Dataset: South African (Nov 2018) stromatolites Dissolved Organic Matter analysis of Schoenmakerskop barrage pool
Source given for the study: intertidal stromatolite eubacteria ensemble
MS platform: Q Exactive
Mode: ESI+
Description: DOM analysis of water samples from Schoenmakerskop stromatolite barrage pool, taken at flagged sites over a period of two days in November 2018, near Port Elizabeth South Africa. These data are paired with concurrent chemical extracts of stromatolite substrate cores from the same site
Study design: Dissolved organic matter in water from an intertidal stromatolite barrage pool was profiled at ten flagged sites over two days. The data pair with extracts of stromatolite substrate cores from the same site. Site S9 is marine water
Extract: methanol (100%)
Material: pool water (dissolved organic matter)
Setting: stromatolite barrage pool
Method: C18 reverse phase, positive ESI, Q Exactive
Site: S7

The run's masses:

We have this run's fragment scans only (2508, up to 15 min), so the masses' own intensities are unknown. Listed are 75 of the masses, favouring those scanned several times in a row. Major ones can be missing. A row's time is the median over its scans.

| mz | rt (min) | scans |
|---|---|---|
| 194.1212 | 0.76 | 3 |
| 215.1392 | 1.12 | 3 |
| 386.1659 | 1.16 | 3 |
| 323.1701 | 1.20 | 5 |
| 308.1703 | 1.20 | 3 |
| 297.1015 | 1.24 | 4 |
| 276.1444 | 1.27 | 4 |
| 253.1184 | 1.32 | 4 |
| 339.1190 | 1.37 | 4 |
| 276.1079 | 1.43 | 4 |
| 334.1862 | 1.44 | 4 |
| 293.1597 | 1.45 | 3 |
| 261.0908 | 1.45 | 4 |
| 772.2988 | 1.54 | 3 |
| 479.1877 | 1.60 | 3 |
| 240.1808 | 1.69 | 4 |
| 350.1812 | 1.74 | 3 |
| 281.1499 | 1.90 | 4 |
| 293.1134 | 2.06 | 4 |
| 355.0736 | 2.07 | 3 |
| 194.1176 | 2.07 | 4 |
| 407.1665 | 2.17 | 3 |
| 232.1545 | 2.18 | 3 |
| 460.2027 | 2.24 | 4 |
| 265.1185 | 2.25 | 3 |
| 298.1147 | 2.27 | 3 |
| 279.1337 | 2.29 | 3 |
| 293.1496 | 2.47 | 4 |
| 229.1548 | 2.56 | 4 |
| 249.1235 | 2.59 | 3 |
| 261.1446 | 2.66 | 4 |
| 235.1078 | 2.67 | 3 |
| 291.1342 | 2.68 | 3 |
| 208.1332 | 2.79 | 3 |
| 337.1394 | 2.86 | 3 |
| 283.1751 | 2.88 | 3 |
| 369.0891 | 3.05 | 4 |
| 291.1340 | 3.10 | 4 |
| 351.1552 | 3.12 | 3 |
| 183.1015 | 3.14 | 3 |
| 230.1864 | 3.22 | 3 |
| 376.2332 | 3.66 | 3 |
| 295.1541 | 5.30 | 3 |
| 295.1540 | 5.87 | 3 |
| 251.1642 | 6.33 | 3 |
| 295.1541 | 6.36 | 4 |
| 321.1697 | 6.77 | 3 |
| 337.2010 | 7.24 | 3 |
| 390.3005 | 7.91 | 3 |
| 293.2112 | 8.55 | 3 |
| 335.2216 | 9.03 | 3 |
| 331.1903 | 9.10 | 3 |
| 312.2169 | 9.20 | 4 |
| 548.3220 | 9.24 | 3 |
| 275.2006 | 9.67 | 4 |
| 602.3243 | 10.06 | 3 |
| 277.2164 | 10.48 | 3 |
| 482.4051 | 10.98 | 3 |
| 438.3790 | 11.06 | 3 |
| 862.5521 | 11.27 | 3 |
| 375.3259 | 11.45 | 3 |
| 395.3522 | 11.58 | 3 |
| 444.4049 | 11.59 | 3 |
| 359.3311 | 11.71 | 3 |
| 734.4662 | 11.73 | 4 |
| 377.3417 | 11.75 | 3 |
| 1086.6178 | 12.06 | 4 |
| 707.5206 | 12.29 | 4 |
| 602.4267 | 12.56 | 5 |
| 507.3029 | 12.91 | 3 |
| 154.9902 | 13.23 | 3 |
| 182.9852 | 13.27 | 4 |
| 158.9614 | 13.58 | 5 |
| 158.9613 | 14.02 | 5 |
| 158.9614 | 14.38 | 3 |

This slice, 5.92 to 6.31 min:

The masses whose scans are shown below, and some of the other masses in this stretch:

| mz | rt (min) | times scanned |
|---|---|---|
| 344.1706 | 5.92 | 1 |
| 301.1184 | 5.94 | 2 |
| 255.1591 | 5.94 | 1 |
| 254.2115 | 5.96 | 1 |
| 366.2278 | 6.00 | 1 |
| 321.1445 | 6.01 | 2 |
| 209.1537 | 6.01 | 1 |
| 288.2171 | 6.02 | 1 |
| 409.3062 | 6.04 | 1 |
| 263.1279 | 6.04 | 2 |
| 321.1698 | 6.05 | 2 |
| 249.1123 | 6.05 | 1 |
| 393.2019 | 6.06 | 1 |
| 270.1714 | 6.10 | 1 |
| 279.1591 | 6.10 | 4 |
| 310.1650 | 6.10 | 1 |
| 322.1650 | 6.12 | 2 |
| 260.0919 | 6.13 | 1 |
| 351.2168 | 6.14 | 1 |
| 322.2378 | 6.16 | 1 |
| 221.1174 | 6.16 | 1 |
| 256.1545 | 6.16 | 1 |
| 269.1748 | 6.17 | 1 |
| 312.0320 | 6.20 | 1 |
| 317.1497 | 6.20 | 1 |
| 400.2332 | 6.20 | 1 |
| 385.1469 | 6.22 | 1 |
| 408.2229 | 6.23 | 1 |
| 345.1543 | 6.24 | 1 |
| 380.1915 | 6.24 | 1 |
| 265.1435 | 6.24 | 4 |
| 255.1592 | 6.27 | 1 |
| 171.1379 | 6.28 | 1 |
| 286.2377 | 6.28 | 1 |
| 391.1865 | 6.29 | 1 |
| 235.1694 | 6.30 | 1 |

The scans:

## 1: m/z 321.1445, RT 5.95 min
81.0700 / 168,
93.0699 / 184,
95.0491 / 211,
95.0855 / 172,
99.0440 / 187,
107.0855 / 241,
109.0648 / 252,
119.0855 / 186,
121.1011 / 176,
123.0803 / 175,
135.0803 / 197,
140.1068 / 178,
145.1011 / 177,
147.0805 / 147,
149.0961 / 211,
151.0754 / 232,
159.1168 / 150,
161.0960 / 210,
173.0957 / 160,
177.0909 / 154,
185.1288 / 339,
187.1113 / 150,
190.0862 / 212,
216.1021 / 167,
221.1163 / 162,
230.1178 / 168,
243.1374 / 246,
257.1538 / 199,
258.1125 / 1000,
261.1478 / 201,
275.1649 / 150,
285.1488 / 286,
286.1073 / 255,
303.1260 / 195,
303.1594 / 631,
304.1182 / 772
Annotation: Ion C16H21N2O5+, likely [M+NH4]+ of C16H17NO5; structure open. (p = 0.85).
Peak assignments: 81.0700 C6H9+; 93.0699 C7H9+; 95.0491 C6H7O+; 95.0855 C7H11+; 99.0440 C5H7O2+; 107.0855 C8H11+; 109.0648 C7H9O+; 119.0855 C9H11+; 140.1068 C8H14NO+; 147.0805 C10H11O+; 149.0961 C10H13O+; 151.0754 C9H11O2+; 159.1168 C12H15+; 161.0960 C11H13O+; 173.0957 C12H13O+; 177.0909 C11H13O2+; 185.1288 C9H17N2O2+; 187.1113 C13H15O+; 190.0862 C11H12NO2+; 216.1021 C13H14NO2+; 221.1163 C13H17O3+; 230.1178 C14H16NO2+ (loss of C2H5NO3); 258.1125 C15H16NO3+ (loss of CH5NO2); 286.1073 C16H16NO4+ (loss of H2O + NH3); 304.1182 C16H18NO5+ (loss of NH3)

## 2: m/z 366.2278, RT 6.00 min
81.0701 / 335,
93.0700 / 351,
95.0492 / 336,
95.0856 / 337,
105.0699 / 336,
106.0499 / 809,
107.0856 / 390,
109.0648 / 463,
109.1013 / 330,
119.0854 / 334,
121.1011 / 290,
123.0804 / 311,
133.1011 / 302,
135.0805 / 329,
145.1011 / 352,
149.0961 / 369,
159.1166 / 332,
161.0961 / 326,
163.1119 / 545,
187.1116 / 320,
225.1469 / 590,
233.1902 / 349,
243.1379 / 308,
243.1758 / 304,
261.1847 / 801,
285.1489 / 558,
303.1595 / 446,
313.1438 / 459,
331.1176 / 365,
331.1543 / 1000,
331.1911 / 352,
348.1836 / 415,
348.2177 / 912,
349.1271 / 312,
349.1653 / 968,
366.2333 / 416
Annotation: Ion C20H32NO5+, likely [M+H]+ of C20H31NO5; structure open. (p = 0.76).
Peak assignments: 81.0701 C6H9+; 93.0700 C7H9+; 95.0492 C6H7O+; 95.0856 C7H11+; 105.0699 C8H9+; 106.0499 C3H8NO3+; 107.0856 C8H11+; 109.0648 C7H9O+; 109.1013 C8H13+; 119.0854 C9H11+; 149.0961 C10H13O+; 159.1166 C12H15+; 161.0961 C11H13O+; 163.1119 C11H15O+; 187.1116 C13H15O+; 233.1902 C16H25O+; 261.1847 C17H25O2+; 285.1489 C18H21O3+; 303.1595 C18H23O4+; 331.1911 C20H27O4+ (loss of H2O + NH3); 348.2177 C20H30NO4+ (loss of H2O)

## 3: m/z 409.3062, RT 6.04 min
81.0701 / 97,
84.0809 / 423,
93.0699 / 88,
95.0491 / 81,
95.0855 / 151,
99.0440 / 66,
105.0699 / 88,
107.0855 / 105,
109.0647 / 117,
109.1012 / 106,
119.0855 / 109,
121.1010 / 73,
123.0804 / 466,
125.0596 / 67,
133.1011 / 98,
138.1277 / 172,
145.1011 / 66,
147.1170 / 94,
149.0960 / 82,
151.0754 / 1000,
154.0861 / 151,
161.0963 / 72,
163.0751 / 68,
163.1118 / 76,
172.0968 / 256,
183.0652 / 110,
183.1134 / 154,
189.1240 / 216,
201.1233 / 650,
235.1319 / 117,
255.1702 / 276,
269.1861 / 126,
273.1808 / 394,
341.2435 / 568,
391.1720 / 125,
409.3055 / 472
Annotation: Tentative composition C23H41N2O4+. (p = 0.52).
Peak assignments: 81.0701 C6H9+; 84.0809 C5H10N+; 93.0699 C7H9+; 95.0491 C6H7O+; 95.0855 C7H11+; 99.0440 C5H7O2+; 105.0699 C8H9+; 107.0855 C8H11+; 109.0647 C7H9O+; 109.1012 C8H13+; 119.0855 C9H11+; 125.0596 C7H9O2+; 138.1277 C9H16N+; 147.1170 C11H15+; 149.0960 C10H13O+; 151.0754 C9H11O2+; 154.0861 C8H12NO2+; 161.0963 C11H13O+; 163.0751 C10H11O2+; 163.1118 C11H15O+; 172.0968 C8H14NO3+; 183.0652 C9H11O4+; 183.1134 C9H15N2O2+; 189.1240 C8H17N2O3+; 201.1233 C9H17N2O3+; 235.1319 C14H19O3+; 255.1702 C13H23N2O3+; 269.1861 C14H25N2O3+; 273.1808 C13H25N2O4+; 341.2435 C18H33N2O4+ (loss of C5H8); 409.3055 C23H41N2O4+ (precursor)

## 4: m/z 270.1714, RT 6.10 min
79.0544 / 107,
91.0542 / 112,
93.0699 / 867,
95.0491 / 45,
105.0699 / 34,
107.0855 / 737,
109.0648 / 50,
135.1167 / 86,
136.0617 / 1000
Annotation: Tentative composition C15H20N5+. (p = 0.65).
Peak assignments: 79.0544 C6H7+; 91.0542 C7H7+; 93.0699 C7H9+; 107.0855 C8H11+; 135.1167 C10H15+; 136.0617 C5H6N5+

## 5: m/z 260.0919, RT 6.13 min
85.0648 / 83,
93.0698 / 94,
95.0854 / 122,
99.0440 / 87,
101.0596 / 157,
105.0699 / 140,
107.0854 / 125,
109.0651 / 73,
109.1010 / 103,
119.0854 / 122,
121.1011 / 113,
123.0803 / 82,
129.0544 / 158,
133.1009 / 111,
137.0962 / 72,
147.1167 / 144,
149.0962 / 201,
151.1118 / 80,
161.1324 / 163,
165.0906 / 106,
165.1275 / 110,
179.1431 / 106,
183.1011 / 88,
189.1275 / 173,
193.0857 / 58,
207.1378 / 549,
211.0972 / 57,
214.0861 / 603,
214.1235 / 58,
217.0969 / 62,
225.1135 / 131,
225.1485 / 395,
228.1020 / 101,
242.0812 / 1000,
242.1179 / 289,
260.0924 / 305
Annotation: Ion C14H14NO4+, likely [M+H]+ of C14H13NO4; structure open.

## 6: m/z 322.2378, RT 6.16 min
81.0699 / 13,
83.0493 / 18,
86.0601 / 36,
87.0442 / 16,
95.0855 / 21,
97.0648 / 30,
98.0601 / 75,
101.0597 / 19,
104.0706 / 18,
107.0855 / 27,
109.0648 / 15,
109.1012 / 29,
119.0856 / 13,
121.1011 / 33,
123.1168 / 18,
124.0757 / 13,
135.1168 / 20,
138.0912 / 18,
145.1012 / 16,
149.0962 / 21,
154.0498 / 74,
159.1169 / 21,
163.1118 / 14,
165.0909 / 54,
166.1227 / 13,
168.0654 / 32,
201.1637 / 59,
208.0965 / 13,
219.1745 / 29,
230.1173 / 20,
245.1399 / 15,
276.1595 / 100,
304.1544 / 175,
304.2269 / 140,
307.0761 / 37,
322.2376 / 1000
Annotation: Tentative composition C19H32NO3+. (p = 0.79).
Peak assignments: 81.0699 C6H9+; 83.0493 C5H7O+; 86.0601 C4H8NO+; 87.0442 C4H7O2+; 95.0855 C7H11+; 97.0648 C6H9O+; 98.0601 C5H8NO+; 101.0597 C5H9O2+; 104.0706 C4H10NO2+; 107.0855 C8H11+; 109.0648 C7H9O+; 109.1012 C8H13+; 119.0856 C9H11+; 123.1168 C9H15+; 124.0757 C7H10NO+; 135.1168 C10H15+; 138.0912 C8H12NO+; 149.0962 C10H13O+; 154.0498 C7H8NO3+; 159.1169 C12H15+; 163.1118 C11H15O+; 165.0909 C10H13O2+; 166.1227 C10H16NO+; 168.0654 C8H10NO3+; 201.1637 C15H21+; 208.0965 C11H14NO3+; 219.1745 C15H23O+; 304.2269 C19H30NO2+ (loss of H2O); 322.2376 C19H32NO3+ (precursor)

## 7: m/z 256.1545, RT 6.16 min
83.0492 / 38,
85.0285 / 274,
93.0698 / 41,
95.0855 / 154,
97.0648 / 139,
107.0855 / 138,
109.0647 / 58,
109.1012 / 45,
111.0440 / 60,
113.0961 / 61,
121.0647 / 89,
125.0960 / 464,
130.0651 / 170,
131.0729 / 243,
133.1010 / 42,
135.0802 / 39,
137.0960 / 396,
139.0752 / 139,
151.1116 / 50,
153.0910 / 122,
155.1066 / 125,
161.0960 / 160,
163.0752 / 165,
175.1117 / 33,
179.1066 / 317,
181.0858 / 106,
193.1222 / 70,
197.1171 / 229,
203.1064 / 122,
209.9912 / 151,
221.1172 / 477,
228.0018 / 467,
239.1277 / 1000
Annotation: Composition C13H22NO4+; not identified further. (p = 1.00).
Peak assignments: 85.0285 C4H5O2+; 93.0698 C7H9+; 95.0855 C7H11+; 97.0648 C6H9O+; 107.0855 C8H11+; 109.0647 C7H9O+; 109.1012 C8H13+; 111.0440 C6H7O2+; 113.0961 C7H13O+; 121.0647 C8H9O+; 125.0960 C8H13O+; 137.0960 C9H13O+; 139.0752 C8H11O2+; 151.1116 C10H15O+; 153.0910 C9H13O2+; 155.1066 C9H15O2+; 161.0960 C11H13O+; 163.0752 C10H11O2+; 179.1066 C11H15O2+ (loss of C2H7NO2); 181.0858 C10H13O3+ (loss of C3H9NO); 193.1222 C12H17O2+ (loss of CH5NO2); 197.1171 C11H17O3+ (loss of C2H5NO); 203.1064 C13H15O2+ (loss of 2 H2O + NH3); 221.1172 C13H17O3+ (loss of H2O + NH3); 239.1277 C13H19O4+ (loss of NH3)

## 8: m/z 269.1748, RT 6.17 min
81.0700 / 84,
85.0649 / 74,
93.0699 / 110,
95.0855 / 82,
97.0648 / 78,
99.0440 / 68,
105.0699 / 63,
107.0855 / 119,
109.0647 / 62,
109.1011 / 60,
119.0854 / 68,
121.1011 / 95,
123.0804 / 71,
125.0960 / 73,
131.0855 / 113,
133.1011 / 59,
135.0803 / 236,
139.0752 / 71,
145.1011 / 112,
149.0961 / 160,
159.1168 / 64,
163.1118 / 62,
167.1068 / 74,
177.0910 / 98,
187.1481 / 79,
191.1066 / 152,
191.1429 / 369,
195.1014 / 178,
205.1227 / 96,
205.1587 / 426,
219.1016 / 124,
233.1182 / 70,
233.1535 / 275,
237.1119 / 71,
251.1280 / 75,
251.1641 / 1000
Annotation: Ion C15H25O4+, likely [M+H]+ of C15H24O4; structure open. (p = 0.82).
Peak assignments: 81.0700 C6H9+; 85.0649 C5H9O+; 93.0699 C7H9+; 95.0855 C7H11+; 97.0648 C6H9O+; 99.0440 C5H7O2+; 105.0699 C8H9+; 107.0855 C8H11+; 109.0647 C7H9O+; 109.1011 C8H13+; 119.0854 C9H11+; 125.0960 C8H13O+; 131.0855 C10H11+; 139.0752 C8H11O2+; 149.0961 C10H13O+; 159.1168 C12H15+; 163.1118 C11H15O+; 167.1068 C10H15O2+; 187.1481 C14H19+; 191.1066 C12H15O2+; 191.1429 C13H19O+ (loss of C2H6O3); 195.1014 C11H15O3+ (loss of C4H10O); 205.1227 C13H17O2+; 205.1587 C14H21O+ (loss of CH2O2 + H2O); 233.1535 C15H21O2+ (loss of 2 H2O); 251.1641 C15H23O3+ (loss of H2O)

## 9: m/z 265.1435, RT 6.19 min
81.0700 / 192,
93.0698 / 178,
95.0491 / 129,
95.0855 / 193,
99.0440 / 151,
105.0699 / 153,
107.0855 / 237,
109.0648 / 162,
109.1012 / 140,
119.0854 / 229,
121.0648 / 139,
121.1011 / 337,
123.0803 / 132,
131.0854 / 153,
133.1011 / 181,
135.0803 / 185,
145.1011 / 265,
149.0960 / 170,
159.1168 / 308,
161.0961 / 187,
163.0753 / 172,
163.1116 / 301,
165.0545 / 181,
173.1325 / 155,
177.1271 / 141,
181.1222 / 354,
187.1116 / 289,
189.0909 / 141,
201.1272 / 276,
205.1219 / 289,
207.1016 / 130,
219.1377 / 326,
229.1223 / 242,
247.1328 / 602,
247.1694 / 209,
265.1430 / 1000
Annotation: Composition C15H21O4+; not identified further. (p = 1.00).
Peak assignments: 81.0700 C6H9+; 93.0698 C7H9+; 95.0491 C6H7O+; 95.0855 C7H11+; 99.0440 C5H7O2+; 105.0699 C8H9+; 107.0855 C8H11+; 109.0648 C7H9O+; 109.1012 C8H13+; 119.0854 C9H11+; 121.0648 C8H9O+; 131.0854 C10H11+; 149.0960 C10H13O+; 159.1168 C12H15+; 161.0961 C11H13O+; 163.0753 C10H11O2+; 163.1116 C11H15O+; 165.0545 C9H9O3+; 173.1325 C13H17+ (loss of C2H4O4); 177.1271 C12H17O+ (loss of C3H4O3); 181.1222 C11H17O2+ (loss of C4H4O2); 187.1116 C13H15O+ (loss of C2H6O3); 189.0909 C12H13O2+ (loss of C3H8O2); 201.1272 C14H17O+ (loss of CH2O2 + H2O); 205.1219 C13H17O2+ (loss of C2H4O2); 207.1016 C12H15O3+ (loss of C3H6O); 219.1377 C14H19O2+ (loss of CH2O2); 229.1223 C15H17O2+ (loss of 2 H2O); 247.1328 C15H19O3+ (loss of H2O); 265.1430 C15H21O4+ (precursor)

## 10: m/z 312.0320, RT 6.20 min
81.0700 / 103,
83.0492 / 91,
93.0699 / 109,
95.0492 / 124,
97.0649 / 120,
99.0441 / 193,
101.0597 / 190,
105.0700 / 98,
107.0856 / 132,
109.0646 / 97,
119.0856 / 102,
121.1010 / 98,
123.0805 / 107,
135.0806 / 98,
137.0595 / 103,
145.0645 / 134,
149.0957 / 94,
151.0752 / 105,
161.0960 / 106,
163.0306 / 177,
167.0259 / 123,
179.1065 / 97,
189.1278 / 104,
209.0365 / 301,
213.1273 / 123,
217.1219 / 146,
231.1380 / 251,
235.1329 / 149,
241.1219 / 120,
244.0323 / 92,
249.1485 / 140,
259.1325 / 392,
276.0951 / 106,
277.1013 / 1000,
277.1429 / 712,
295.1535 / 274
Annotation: Low-mass fragments fit 109.0646 C7H9O+, 107.0856 C8H11+, 105.0700 C8H9+, 101.0597 C5H9O2+, 99.0441 C5H7O2+, 97.0649 C6H9O+, 95.0492 C6H7O+, 93.0699 C7H9+, 83.0492 C5H7O+, 81.0700 C6H9+. Formula: undetermined. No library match.

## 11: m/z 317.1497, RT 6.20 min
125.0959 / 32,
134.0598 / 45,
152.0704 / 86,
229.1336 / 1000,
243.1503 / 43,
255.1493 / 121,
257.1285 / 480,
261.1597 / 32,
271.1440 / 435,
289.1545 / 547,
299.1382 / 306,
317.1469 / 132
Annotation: Ion C17H21N2O4+, likely [M+H]+ of C17H20N2O4; structure open. (p = 0.86). Likely class: Tetrapyrroles and derivatives.
Peak assignments: 134.0598 C8H8NO+; 152.0704 C8H10NO2+; 229.1336 C14H17N2O+ (loss of C3H4O3); 255.1493 C16H19N2O+ (loss of CH2O3); 257.1285 C15H17N2O2+ (loss of C2H4O2); 271.1440 C16H19N2O2+ (loss of CH2O2); 289.1545 C16H21N2O3+ (loss of CO); 299.1382 C17H19N2O3+ (loss of H2O); 317.1469 C17H21N2O4+ (precursor)
Chance of each structure for C17H20N2O4 [M+H]+: CCC1=C(C)C(=O)NC1=Cc1[nH]c(C=O)c(CCC(=O)O)c1C (in silico), p=0.11; CCC1=C(C)C(=Cc2[nH]c(C=O)c(CCC(=O)O)c2C)NC1=O (in silico), p=0.05; something else, p=0.84

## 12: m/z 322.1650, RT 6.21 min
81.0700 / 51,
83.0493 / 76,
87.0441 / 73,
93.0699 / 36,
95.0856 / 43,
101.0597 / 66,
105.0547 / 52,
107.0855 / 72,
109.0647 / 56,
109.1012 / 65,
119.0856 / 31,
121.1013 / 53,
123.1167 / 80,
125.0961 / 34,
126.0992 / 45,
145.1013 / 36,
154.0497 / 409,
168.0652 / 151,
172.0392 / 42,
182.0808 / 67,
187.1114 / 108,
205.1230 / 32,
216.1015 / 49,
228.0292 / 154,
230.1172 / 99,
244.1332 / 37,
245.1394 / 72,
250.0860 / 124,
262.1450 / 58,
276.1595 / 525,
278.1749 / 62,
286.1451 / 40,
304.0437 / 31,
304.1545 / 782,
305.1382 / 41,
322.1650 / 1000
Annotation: Ion C17H24NO5+, likely [M+H]+ of C17H23NO5; structure open. (p = 0.95).
Peak assignments: 81.0700 C6H9+; 83.0493 C5H7O+; 87.0441 C4H7O2+; 93.0699 C7H9+; 95.0856 C7H11+; 101.0597 C5H9O2+; 105.0547 C4H9O3+; 107.0855 C8H11+; 109.0647 C7H9O+; 109.1012 C8H13+; 123.1167 C9H15+; 125.0961 C8H13O+; 154.0497 C7H8NO3+; 168.0652 C8H10NO3+; 172.0392 C10H6NO2+; 182.0808 C9H12NO3+; 187.1114 C13H15O+; 205.1230 C13H17O2+; 216.1015 C13H14NO2+; 230.1172 C14H16NO2+ (loss of C3H8O3); 244.1332 C15H18NO2+ (loss of C2H6O3); 276.1595 C16H22NO3+ (loss of CH2O2); 278.1749 C16H24NO3+ (loss of CO2); 304.1545 C17H22NO4+ (loss of H2O); 305.1382 C17H21O5+ (loss of NH3); 322.1650 C17H24NO5+ (precursor)

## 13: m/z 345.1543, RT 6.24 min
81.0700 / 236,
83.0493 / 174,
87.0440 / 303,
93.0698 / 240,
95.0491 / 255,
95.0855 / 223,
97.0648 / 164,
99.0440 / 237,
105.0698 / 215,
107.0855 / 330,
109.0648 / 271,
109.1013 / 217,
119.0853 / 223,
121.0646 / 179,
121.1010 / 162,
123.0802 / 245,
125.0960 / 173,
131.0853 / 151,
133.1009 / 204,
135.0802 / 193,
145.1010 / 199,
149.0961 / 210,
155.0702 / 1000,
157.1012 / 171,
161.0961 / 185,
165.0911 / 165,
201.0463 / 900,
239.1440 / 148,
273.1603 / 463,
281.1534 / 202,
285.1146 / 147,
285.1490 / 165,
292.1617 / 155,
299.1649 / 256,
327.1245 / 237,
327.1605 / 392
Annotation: Tentative composition C16H25O8+. Another ion of the same compound would help confirm this. (p = 0.79).
Peak assignments: 81.0700 C6H9+; 83.0493 C5H7O+; 87.0440 C4H7O2+; 93.0698 C7H9+; 95.0491 C6H7O+; 95.0855 C7H11+; 97.0648 C6H9O+; 99.0440 C5H7O2+; 105.0698 C8H9+; 107.0855 C8H11+; 109.0648 C7H9O+; 109.1013 C8H13+; 119.0853 C9H11+; 121.0646 C8H9O+; 125.0960 C8H13O+; 131.0853 C10H11+; 149.0961 C10H13O+; 155.0702 C8H11O3+; 157.1012 C12H13+; 161.0961 C11H13O+; 165.0911 C10H13O2+

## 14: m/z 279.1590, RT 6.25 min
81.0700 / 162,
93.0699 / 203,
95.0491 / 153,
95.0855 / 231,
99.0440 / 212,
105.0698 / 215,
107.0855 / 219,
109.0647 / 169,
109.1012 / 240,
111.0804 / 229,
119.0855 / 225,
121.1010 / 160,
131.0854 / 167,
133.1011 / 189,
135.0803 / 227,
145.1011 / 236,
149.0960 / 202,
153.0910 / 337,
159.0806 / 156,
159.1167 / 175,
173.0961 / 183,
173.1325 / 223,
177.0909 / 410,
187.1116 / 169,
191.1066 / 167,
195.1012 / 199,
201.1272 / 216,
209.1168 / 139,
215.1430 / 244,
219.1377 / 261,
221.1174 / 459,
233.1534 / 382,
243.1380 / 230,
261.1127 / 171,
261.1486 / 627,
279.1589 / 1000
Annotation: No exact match. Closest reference: artemisinin, CC1CCC2C(C)C(=O)OC3OC4(C)CCC1C32OO4 ([M+H-H2O]+ 265.1434), shifted by +14.0157 (+CH2). 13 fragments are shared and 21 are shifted. That gives C16H23O4+. Treat the relationship as a lead only.
Peak assignments: 81.0700 C6H9+; 93.0699 C7H9+; 95.0491 C6H7O+; 95.0855 C7H11+; 105.0698 C8H9+; 107.0855 C8H11+; 109.0647 C7H9O+; 109.1012 C8H13+; 111.0804 C7H11O+; 119.0855 C9H11+; 131.0854 C10H11+; 149.0960 C10H13O+; 159.0806 C11H11O+; 159.1167 C12H15+; 173.0961 C12H13O+; 173.1325 C13H17+; 177.0909 C11H13O2+; 187.1116 C13H15O+ (loss of C3H8O3); 191.1066 C12H15O2+ (loss of C4H8O2); 201.1272 C14H17O+ (loss of C2H6O3); 215.1430 C15H19O+ (loss of CH2O2 + H2O); 219.1377 C14H19O2+ (loss of C2H4O2); 221.1174 C13H17O3+ (loss of C3H6O); 233.1534 C15H21O2+ (loss of CH2O2); 243.1380 C16H19O2+ (loss of 2 H2O); 261.1486 C16H21O3+ (loss of H2O); 279.1589 C16H23O4+ (precursor)

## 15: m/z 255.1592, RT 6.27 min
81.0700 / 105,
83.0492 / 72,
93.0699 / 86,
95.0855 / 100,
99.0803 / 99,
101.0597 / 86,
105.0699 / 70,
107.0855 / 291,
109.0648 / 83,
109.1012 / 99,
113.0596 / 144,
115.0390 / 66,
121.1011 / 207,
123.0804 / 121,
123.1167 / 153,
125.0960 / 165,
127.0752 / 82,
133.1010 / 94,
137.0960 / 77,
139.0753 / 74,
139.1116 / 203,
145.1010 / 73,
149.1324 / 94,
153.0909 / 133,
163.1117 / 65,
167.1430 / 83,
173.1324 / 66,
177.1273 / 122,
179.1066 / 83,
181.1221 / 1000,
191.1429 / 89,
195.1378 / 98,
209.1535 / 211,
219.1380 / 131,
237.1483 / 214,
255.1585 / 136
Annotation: Composition C14H23O4+; not identified further. (p = 1.00).
Peak assignments: 81.0700 C6H9+; 83.0492 C5H7O+; 93.0699 C7H9+; 95.0855 C7H11+; 99.0803 C6H11O+; 101.0597 C5H9O2+; 105.0699 C8H9+; 107.0855 C8H11+; 109.0648 C7H9O+; 109.1012 C8H13+; 113.0596 C6H9O2+; 115.0390 C5H7O3+; 123.1167 C9H15+; 125.0960 C8H13O+; 127.0752 C7H11O2+; 137.0960 C9H13O+; 139.0753 C8H11O2+; 139.1116 C9H15O+; 149.1324 C11H17+; 153.0909 C9H13O2+; 163.1117 C11H15O+ (loss of C3H8O3); 167.1430 C11H19O+ (loss of C3H4O3); 173.1324 C13H17+; 177.1273 C12H17O+ (loss of C2H6O3); 179.1066 C11H15O2+ (loss of C3H8O2); 181.1221 C11H17O2+ (loss of C3H6O2); 191.1429 C13H19O+ (loss of CH2O2 + H2O); 195.1378 C12H19O2+ (loss of C2H4O2); 209.1535 C13H21O2+ (loss of CH2O2); 219.1380 C14H19O2+ (loss of 2 H2O); 237.1483 C14H21O3+ (loss of H2O); 255.1585 C14H23O4+ (precursor)

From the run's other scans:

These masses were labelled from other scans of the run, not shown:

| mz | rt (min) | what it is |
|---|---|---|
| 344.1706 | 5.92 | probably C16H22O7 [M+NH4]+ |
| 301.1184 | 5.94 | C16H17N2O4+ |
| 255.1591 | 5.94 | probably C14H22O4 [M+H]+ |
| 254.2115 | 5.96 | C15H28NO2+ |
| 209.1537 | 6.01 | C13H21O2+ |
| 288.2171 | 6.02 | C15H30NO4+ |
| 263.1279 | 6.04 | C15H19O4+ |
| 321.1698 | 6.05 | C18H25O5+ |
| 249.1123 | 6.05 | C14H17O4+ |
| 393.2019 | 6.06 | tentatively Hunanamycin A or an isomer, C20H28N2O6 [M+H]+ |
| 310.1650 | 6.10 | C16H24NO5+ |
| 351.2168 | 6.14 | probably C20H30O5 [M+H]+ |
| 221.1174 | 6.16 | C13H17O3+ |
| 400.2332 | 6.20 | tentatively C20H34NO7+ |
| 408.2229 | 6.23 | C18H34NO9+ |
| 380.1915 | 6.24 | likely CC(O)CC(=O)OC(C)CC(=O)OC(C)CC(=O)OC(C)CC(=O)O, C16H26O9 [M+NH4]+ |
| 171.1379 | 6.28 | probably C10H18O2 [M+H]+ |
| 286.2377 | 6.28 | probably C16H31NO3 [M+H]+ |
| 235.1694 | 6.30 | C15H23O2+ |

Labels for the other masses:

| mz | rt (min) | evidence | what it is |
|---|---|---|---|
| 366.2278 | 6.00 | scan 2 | probably C20H31NO5 [M+H]+ |
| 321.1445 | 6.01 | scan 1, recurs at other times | probably C16H17NO5 [M+NH4]+ (perhaps background, or a peak's tail) |
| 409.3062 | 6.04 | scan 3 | tentatively C23H41N2O4+ |
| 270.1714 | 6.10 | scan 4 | tentatively C15H20N5+ |
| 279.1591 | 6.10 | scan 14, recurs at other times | C16H23O4+ (perhaps background, or a peak's tail) |
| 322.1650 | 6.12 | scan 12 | probably C17H23NO5 [M+H]+ |
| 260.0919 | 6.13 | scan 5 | probably C14H13NO4 [M+H]+ |
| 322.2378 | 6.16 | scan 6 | tentatively C19H32NO3+ |
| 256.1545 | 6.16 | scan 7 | C13H22NO4+ |
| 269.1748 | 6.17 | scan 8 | probably C15H24O4 [M+H]+ |
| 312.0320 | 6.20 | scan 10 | unknown |
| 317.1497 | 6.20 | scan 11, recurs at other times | probably C17H20N2O4 [M+H]+ (perhaps background, or a peak's tail) |
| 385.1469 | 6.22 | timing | probably [M+Na]+ of the molecule that gives 380.1915 (C16H26O9) |
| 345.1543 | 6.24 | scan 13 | tentatively C16H25O8+ |
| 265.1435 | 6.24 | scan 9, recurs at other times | C15H21O4+ (perhaps background, or a peak's tail) |
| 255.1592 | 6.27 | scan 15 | C14H23O4+ |
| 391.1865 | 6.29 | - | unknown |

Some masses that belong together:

- At 6.24 min, 2 masses probably come from one molecule, likely CC(O)CC(=O)OC(C)CC(=O)OC(C)CC(=O)OC(C)CC(=O)O (C16H26O9): 380.1915 [M+NH4]+ and 385.1469 [M+Na]+.